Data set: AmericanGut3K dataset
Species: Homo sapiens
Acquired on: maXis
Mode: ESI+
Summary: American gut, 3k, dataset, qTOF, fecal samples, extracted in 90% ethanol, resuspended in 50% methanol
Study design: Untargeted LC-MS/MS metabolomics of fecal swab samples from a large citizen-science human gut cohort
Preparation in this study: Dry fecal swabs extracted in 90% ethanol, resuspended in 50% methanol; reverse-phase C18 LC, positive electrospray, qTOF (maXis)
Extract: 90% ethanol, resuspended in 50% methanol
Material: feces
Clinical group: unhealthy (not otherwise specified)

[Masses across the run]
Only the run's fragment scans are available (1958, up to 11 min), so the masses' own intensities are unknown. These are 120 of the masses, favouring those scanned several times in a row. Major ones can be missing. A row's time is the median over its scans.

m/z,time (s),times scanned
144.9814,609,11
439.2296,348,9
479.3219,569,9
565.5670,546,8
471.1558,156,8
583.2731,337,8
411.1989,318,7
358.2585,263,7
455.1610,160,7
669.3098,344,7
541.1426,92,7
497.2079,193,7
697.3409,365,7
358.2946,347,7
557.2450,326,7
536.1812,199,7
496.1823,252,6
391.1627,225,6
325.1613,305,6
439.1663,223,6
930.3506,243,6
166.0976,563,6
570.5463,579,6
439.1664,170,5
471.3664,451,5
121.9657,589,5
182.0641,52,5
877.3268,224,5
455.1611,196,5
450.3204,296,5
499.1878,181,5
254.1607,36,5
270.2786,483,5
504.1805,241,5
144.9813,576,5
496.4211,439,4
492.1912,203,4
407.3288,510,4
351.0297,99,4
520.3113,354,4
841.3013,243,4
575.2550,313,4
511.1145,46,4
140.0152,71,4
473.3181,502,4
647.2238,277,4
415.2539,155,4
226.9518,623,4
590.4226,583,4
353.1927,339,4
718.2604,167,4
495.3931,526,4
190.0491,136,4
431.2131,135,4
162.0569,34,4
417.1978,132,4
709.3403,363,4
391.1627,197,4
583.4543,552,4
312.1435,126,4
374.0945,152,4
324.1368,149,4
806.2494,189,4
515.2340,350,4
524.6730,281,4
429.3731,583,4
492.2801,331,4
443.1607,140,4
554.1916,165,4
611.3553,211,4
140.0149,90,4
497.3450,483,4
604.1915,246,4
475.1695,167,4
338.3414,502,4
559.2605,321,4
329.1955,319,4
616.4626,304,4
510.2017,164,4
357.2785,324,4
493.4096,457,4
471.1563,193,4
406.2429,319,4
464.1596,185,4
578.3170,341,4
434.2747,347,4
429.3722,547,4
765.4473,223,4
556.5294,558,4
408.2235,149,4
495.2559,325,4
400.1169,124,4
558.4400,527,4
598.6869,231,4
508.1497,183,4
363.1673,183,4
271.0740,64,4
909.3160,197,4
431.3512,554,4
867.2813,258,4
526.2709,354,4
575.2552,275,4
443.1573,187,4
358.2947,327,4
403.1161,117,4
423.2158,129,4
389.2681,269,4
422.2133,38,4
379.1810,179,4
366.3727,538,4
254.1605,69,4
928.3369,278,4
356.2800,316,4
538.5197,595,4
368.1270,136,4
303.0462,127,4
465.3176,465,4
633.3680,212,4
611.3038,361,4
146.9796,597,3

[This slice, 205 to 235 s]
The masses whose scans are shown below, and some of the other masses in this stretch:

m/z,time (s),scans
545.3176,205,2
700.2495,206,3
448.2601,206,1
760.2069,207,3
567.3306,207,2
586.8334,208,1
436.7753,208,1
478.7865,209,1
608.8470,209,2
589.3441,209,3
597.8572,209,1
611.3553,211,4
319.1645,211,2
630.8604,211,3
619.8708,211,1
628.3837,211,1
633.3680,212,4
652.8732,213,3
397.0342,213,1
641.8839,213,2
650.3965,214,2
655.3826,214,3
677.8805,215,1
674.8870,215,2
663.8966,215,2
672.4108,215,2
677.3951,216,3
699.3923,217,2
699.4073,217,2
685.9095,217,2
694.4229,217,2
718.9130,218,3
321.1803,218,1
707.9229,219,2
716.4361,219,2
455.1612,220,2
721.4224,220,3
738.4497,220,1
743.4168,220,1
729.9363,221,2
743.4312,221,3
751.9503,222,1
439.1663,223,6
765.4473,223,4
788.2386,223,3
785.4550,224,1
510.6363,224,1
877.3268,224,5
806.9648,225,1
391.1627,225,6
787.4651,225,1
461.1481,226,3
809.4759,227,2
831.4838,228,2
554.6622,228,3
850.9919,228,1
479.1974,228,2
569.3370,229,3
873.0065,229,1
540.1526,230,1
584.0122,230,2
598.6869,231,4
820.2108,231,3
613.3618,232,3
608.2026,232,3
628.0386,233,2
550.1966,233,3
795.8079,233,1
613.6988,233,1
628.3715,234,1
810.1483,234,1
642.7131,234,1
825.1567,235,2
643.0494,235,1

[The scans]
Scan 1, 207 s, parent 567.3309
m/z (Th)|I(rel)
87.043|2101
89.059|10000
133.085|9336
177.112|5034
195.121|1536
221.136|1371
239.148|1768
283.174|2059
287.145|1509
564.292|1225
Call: By mass alone: 89.059 C4H9O2+, 87.043 C4H7O2+. Often a marker: 89.059 (polyethylene glycol unit); isomers are possible. Formula: undetermined. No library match.

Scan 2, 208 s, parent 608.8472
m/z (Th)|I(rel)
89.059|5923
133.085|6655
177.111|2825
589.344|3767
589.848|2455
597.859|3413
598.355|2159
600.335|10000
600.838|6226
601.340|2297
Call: By mass alone: 89.059 C4H9O2+. Often a marker: 89.059 (polyethylene glycol unit); isomers are possible. Formula: undetermined. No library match.

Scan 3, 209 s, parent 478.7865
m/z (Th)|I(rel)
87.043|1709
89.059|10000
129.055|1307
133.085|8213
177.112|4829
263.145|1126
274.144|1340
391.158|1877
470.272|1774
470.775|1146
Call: By mass alone: 89.059 C4H9O2+, 87.043 C4H7O2+. Often a marker: 89.059 (polyethylene glycol unit); isomers are possible. Formula: undetermined. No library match.

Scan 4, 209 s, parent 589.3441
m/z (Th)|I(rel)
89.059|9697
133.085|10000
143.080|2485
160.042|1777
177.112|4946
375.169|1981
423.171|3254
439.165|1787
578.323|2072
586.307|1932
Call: Best ion formula, uncertain: C26H53O14+. This scan alone may not settle the call.
Structure candidates for C26H52O14 [M+H]+, most likely first: COC(=O)CCOCCOCCOCCOCCOCCOCCOCCOCCOCCOCCOCCO (7%) | CC(=O)OCCOCCOCCOCCOCCOCCOCCOCCOCCOCCOCCOCCO (in silico) (4%) | none of these (89%)
Fragment ions: 89.059: C4H9O2+ | 133.085: C6H13O3+ | 177.112: C8H17O4+ | 423.171: C14H31O14+ (C12H22 lost)

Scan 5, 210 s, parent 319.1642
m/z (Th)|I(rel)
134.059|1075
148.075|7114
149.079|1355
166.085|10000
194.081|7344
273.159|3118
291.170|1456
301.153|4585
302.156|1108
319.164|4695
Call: Ion C17H23N2O4+, likely [M+H]+ of C17H22N2O4; structure open.
Fragment ions: 148.075: C9H10NO+ (C8H13NO3 lost) | 166.085: C9H12NO2+ (C8H11NO2 lost) | 194.081: C10H12NO3+ (C7H11NO lost) | 273.159: C16H21N2O2+ (CH2O2 lost) | 291.170: C16H23N2O3+ (CO lost) | 301.153: C17H21N2O3+ (H2O lost) | 319.164: precursor

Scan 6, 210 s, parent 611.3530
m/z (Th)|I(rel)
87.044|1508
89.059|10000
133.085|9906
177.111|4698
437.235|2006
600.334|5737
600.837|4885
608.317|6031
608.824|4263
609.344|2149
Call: Best ion formula, uncertain: C34H52NaO8+. This scan alone may not settle the call.
Fragment ions: 87.044: C4H7O2+

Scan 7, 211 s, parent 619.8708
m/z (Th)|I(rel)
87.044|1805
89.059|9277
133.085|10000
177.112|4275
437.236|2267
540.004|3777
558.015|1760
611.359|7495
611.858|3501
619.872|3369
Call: By mass alone: 89.059 C4H9O2+, 87.044 C4H7O2+. Often a marker: 89.059 (polyethylene glycol unit); isomers are possible. Formula: undetermined. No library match.

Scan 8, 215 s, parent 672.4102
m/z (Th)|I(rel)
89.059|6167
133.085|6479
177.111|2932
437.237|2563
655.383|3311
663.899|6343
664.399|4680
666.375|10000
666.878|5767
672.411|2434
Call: Neutral losses: NH3 to 655.383. By mass alone: 89.059 C4H9O2+. Often a marker: 89.059 (polyethylene glycol unit); isomers are possible. Formula: undetermined. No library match.

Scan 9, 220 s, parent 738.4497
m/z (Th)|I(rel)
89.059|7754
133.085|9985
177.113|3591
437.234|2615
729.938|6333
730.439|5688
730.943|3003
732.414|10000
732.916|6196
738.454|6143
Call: By mass alone: 89.059 C4H9O2+. Often a marker: 89.059 (polyethylene glycol unit); isomers are possible. Formula: undetermined. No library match.

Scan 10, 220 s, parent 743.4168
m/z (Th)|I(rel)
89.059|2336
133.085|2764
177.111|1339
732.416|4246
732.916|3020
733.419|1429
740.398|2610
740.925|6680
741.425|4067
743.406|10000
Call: By mass alone: 89.059 C4H9O2+. Often a marker: 89.059 (polyethylene glycol unit); isomers are possible. Formula: undetermined. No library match.

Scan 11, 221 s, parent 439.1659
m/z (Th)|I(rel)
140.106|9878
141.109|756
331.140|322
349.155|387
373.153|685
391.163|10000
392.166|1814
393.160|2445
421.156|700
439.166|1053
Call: Ion C22H24ClN6O2+, likely [M+H]+ of C22H23ClN6O2; structure open. This scan alone may not settle the call.
Structure candidates for C22H23ClN6O2 [M+H]+, most likely first: CC(O)CCc1nc(Cl)c(CO)n1Cc1ccc(-c2ccccc2-c2nn[nH]n2)cc1 (8%) | CCCC(O)c1nc(Cl)c(CO)n1Cc1ccc(-c2ccccc2-c2nn[nH]n2)cc1 (5%) | none of these (87%)
Fragment ions: 140.106: C8H14NO+ | 373.153: C18H22ClN6O+ (C4H2O lost) | 393.160: C21H22ClN6+ (CH2O2 lost) | 439.166: precursor

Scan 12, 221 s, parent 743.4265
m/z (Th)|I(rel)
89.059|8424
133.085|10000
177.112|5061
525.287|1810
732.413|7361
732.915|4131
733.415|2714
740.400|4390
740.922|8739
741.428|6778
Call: By mass alone: 89.059 C4H9O2+. Often a marker: 89.059 (polyethylene glycol unit); isomers are possible. Formula: undetermined. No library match.

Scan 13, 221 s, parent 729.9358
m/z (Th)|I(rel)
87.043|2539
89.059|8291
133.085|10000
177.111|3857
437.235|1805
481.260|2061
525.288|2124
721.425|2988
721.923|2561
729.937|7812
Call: By mass alone: 89.059 C4H9O2+, 87.043 C4H7O2+. Often a marker: 89.059 (polyethylene glycol unit); isomers are possible. Formula: undetermined. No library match.

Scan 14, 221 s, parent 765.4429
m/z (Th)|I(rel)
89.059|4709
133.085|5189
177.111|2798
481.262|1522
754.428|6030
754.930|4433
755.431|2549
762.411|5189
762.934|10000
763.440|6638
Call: By mass alone: 89.059 C4H9O2+. Often a marker: 89.059 (polyethylene glycol unit); isomers are possible. Formula: undetermined. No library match.

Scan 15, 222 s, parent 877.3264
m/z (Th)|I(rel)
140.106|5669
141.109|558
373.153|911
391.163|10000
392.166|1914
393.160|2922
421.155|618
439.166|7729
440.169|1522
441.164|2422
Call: Elutes with scan 11, and the two masses fit one molecule, C22H23ClN6O2, as [M+H]+ there and [2M+H]+ here. Without that clue: Best ion formula, uncertain: C36H63Cl2N4O12S2+.
Fragment ions: 140.106: C8H14NO+

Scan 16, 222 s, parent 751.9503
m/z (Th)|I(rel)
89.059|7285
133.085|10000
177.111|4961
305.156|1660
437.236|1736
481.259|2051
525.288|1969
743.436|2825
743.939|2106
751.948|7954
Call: By mass alone: 89.059 C4H9O2+. Often a marker: 89.059 (polyethylene glycol unit); isomers are possible. Formula: undetermined. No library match.

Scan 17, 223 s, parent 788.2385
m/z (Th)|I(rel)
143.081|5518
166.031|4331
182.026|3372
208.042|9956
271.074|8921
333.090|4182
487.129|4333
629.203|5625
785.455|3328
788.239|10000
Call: By mass alone: 143.081 C6H11N2O2+. Formula: undetermined. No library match.

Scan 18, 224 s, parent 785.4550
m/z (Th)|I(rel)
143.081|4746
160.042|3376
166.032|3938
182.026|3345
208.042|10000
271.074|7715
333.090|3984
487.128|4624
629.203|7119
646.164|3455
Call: By mass alone: 143.081 C6H11N2O2+. Formula: undetermined. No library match.

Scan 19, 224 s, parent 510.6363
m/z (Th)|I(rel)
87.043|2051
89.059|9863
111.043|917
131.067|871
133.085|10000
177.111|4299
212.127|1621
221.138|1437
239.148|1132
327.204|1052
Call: By mass alone: 89.059 C4H9O2+, 87.043 C4H7O2+. Often a marker: 89.059 (polyethylene glycol unit); isomers are possible. Formula: undetermined. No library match.

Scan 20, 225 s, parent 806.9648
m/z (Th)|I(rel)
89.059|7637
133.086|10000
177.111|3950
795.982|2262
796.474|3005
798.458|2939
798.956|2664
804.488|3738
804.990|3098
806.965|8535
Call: By mass alone: 89.059 C4H9O2+. Often a marker: 89.059 (polyethylene glycol unit); isomers are possible. Formula: undetermined. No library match.

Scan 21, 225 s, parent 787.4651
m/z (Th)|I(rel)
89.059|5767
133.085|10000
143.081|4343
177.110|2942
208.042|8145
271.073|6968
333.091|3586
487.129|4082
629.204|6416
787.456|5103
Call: By mass alone: 143.081 C6H11N2O2+, 89.059 C4H9O2+. Often a marker: 89.059 (polyethylene glycol unit); isomers are possible. Formula: undetermined. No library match.

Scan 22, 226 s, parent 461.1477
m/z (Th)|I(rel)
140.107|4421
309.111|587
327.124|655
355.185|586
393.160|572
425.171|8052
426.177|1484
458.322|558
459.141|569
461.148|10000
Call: Comes out with scan 11, and the two masses fit one molecule, C22H23ClN6O2, as [M+H]+ there and [M+Na]+ here. Without that clue: Ion C18H31ClN2NaO6S+, likely [M+Na]+ of C18H31ClN2O6S; structure open. Likely class: Carboxylic acids and derivatives.
Structure candidates for C18H31ClN2O6S [M+Na]+, most likely first: CSC1OC(C(NC(=O)C2CC(CC(C)=O)CN2C)C(C)Cl)C(O)C(O)C1O (in silico) (5%) | CSC1OC(C(NC(=O)C2CC(=CCCO)CN2C)C(C)Cl)C(O)C(O)C1O (in silico) (5%) | CSC1OC(C(NC(=O)C2NCC3CCCCOC32)C(C)Cl)C(O)C(O)C1O (3%) | none of these (87%)
Fragment ions: 140.107: C8H14NO+ | 425.171: C18H30N2NaO6S+ (HCl lost) | 461.148: precursor

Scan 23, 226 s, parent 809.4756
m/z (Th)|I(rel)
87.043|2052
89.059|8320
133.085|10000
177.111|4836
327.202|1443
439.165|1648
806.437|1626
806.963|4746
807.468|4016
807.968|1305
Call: By mass alone: 89.059 C4H9O2+, 87.043 C4H7O2+. Often a marker: 89.059 (polyethylene glycol unit); isomers are possible. Formula: undetermined. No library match.

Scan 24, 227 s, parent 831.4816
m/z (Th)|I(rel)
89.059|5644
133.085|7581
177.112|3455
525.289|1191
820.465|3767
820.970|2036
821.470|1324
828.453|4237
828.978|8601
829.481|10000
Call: By mass alone: 89.059 C4H9O2+. Often a marker: 89.059 (polyethylene glycol unit); isomers are possible. Formula: undetermined. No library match.

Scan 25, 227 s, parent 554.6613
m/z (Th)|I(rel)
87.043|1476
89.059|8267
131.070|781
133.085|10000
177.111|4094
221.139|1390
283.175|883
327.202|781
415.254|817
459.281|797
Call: By mass alone: 89.059 C4H9O2+, 87.043 C4H7O2+. Often a marker: 89.059 (polyethylene glycol unit); isomers are possible. Formula: undetermined. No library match.

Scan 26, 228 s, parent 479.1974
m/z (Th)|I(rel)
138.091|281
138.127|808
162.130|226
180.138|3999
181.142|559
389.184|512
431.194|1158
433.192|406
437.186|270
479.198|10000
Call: Ion C21H36ClN2O6S+, likely [M+H]+ of C21H35ClN2O6S; structure open. Likely class: Carboxylic acids and derivatives.
Structure candidates for C21H35ClN2O6S [M+H]+, most likely first: C=CCC1CCOC2C(CNC2C(=O)NC(C(C)Cl)C2OC(SC)C(O)C(O)C2O)C1 (11%) | none of these (89%)
Fragment ions: 138.091: C8H12NO+ | 138.127: C9H16N+ | 162.130: C8H20NS+ | 180.138: C11H18NO+ | 389.184: C18H30ClN2O5+ (C3H6OS lost) | 431.194: C20H32ClN2O6+ (CH4S lost) | 433.192: C20H34ClN2O4S+ (CH2O2 lost) | 437.186: C19H34ClN2O5S+ (C2H2O lost) | 479.198: precursor

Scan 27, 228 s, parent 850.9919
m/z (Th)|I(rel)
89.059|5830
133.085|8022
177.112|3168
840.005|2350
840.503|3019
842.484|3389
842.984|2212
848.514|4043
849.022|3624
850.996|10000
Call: By mass alone: 89.059 C4H9O2+. Often a marker: 89.059 (polyethylene glycol unit); isomers are possible. Formula: undetermined. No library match.

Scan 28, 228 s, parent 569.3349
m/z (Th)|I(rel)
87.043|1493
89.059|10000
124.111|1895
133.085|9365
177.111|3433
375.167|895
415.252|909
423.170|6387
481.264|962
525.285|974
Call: By mass alone: 124.111 C8H14N+, 89.059 C4H9O2+, 87.043 C4H7O2+. Often a marker: 89.059 (polyethylene glycol unit); isomers are possible. Formula: undetermined. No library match.

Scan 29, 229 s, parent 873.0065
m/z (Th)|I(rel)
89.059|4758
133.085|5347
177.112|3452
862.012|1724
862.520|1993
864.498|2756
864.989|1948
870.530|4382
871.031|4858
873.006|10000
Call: By mass alone: 89.059 C4H9O2+. Often a marker: 89.059 (polyethylene glycol unit); isomers are possible. Formula: undetermined. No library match.

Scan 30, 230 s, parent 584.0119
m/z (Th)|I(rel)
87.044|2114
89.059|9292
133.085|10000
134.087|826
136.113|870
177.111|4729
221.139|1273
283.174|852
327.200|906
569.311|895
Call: By mass alone: 136.113 C9H14N+, 89.059 C4H9O2+, 87.044 C4H7O2+. Often a marker: 89.059 (polyethylene glycol unit); isomers are possible. Formula: undetermined. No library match.

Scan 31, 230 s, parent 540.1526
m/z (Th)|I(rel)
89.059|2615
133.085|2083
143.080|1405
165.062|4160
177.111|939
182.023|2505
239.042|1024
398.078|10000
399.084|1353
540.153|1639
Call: Likely piperacillin, CCN1CCN(C(=O)NC(C(=O)NC2C(=O)N3C2SC(C)(C)C3C(=O)O)c2ccccc2)C(=O)C1=O or a close isomer (C23H27N5O7S, [M+Na]+). Likely class: Carboxylic acids and derivatives.
Fragment ions: 89.059: C4H9O2+ | 133.085: C6H13O3+ | 143.080: C4H12N2NaO2+ | 540.153: precursor

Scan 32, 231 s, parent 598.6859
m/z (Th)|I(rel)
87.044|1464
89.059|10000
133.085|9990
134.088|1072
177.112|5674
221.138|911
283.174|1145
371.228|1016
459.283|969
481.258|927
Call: By mass alone: 89.059 C4H9O2+, 87.044 C4H7O2+. Often a marker: 89.059 (polyethylene glycol unit); isomers are possible. Formula: undetermined. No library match.

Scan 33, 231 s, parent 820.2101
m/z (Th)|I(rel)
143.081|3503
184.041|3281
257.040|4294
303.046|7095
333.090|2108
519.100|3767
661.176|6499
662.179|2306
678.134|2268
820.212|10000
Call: By mass alone: 143.081 C6H11N2O2+. Formula: undetermined. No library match.

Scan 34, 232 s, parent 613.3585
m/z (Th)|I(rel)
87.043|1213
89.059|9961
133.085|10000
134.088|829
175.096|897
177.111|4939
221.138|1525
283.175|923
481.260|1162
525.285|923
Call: By mass alone: 89.059 C4H9O2+, 87.043 C4H7O2+. Often a marker: 89.059 (polyethylene glycol unit); isomers are possible. Formula: undetermined. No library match.

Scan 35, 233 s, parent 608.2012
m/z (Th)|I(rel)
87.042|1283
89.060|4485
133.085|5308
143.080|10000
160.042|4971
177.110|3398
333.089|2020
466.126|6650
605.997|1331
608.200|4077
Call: By mass alone: 89.060 C4H9O2+. Often a marker: 89.060 (polyethylene glycol unit); isomers are possible. Formula: undetermined. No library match.

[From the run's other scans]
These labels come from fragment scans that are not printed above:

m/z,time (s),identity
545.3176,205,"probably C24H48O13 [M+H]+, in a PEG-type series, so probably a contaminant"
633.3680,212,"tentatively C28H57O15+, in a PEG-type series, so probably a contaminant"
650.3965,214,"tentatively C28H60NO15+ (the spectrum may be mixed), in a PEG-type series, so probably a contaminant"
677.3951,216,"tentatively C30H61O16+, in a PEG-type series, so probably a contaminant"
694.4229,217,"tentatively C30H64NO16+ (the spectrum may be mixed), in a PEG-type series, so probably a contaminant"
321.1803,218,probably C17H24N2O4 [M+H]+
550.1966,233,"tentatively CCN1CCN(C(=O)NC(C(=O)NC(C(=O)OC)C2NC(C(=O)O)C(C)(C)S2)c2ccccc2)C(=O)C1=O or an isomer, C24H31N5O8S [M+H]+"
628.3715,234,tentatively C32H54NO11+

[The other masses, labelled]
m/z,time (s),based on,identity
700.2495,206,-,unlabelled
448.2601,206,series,"likely a PEG-type polymer or detergent, one of a series with steps of C2H4O"
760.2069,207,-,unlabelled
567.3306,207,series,"likely a PEG-type polymer or detergent, one of a series with steps of C2H4O"
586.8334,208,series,"likely a PEG-type polymer or detergent, one of a series with steps of C2H4O"
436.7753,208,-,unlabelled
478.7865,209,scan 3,unlabelled
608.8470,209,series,"likely a PEG-type polymer or detergent, one of a series with steps of C2H4O"
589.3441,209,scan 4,"tentatively C26H53O14+, in a PEG-type series, so probably a contaminant"
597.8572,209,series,"likely a PEG-type polymer or detergent, one of a series with steps of C2H4O"
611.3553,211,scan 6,"tentatively C34H52NaO8+, in a PEG-type series, so probably a contaminant"
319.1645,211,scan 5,probably C17H22N2O4 [M+H]+
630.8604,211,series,"likely a PEG-type polymer or detergent, one of a series with steps of C2H4O"
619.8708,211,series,"likely a PEG-type polymer or detergent, one of a series with steps of C2H4O"
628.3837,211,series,"likely a PEG-type polymer or detergent, one of a series with steps of C2H4O"
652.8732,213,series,"likely a PEG-type polymer or detergent, one of a series with steps of C2H4O"
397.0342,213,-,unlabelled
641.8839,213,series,"likely a PEG-type polymer or detergent, one of a series with steps of C2H4O"
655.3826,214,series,"likely a PEG-type polymer or detergent, one of a series with steps of C2H4O"
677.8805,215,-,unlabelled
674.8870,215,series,"likely a PEG-type polymer or detergent, one of a series with steps of C2H4O"
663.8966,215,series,"likely a PEG-type polymer or detergent, one of a series with steps of C2H4O"
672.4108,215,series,"likely a PEG-type polymer or detergent, one of a series with steps of C2H4O"
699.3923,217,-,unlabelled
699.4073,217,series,"likely a PEG-type polymer or detergent, one of a series with steps of C2H4O"
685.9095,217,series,"likely a PEG-type polymer or detergent, one of a series with steps of C2H4O"
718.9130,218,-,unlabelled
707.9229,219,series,"likely a PEG-type polymer or detergent, one of a series with steps of C2H4O"
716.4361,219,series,"likely a PEG-type polymer or detergent, one of a series with steps of C2H4O"
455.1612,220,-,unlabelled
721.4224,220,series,"likely a PEG-type polymer or detergent, one of a series with steps of C2H4O"
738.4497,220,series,"likely a PEG-type polymer or detergent, one of a series with steps of C2H4O"
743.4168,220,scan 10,unlabelled
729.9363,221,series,"likely a PEG-type polymer or detergent, one of a series with steps of C2H4O"
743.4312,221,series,"likely a PEG-type polymer or detergent, one of a series with steps of C2H4O"
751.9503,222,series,"likely a PEG-type polymer or detergent, one of a series with steps of C2H4O"
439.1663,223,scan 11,probably C22H23ClN6O2 [M+H]+
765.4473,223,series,"likely a PEG-type polymer or detergent, one of a series with steps of C2H4O"
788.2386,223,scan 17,unlabelled
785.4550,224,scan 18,unlabelled
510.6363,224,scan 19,unlabelled
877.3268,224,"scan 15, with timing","tentatively C36H63Cl2N4O12S2+, though it may just be [2M+H]+ of the molecule that gives 439.1663 (C22H23ClN6O2)"
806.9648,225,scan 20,unlabelled
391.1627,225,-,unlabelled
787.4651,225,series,"likely a PEG-type polymer or detergent, one of a series with steps of C2H4O"
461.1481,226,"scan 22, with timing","probably C18H31ClN2O6S [M+Na]+, though it may just be [M+Na]+ of the molecule that gives 439.1663 (C22H23ClN6O2)"
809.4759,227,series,"likely a PEG-type polymer or detergent, one of a series with steps of C2H4O"
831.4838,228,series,"likely a PEG-type polymer or detergent, one of a series with steps of C2H4O"
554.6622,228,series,"likely a PEG-type polymer or detergent, one of a series with steps of C2H4O"
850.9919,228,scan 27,unlabelled
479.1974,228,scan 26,probably C21H35ClN2O6S [M+H]+
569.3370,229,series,"likely a PEG-type polymer or detergent, one of a series with steps of C2H4O"
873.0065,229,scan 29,unlabelled
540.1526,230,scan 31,"likely piperacillin or an isomer, C23H27N5O7S [M+Na]+"
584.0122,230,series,"likely a PEG-type polymer or detergent, one of a series with steps of C2H4O"
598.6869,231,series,"likely a PEG-type polymer or detergent, one of a series with steps of C2H4O"
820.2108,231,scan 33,unlabelled
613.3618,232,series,"likely a PEG-type polymer or detergent, one of a series with steps of C2H4O"
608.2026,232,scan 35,unlabelled
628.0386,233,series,"likely a PEG-type polymer or detergent, one of a series with steps of C2H4O"
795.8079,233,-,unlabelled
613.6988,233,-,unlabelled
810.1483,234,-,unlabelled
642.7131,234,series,"likely a PEG-type polymer or detergent, one of a series with steps of C2H4O"
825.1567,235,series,"likely a PEG-type polymer or detergent, one of a series with steps of C2H4O"
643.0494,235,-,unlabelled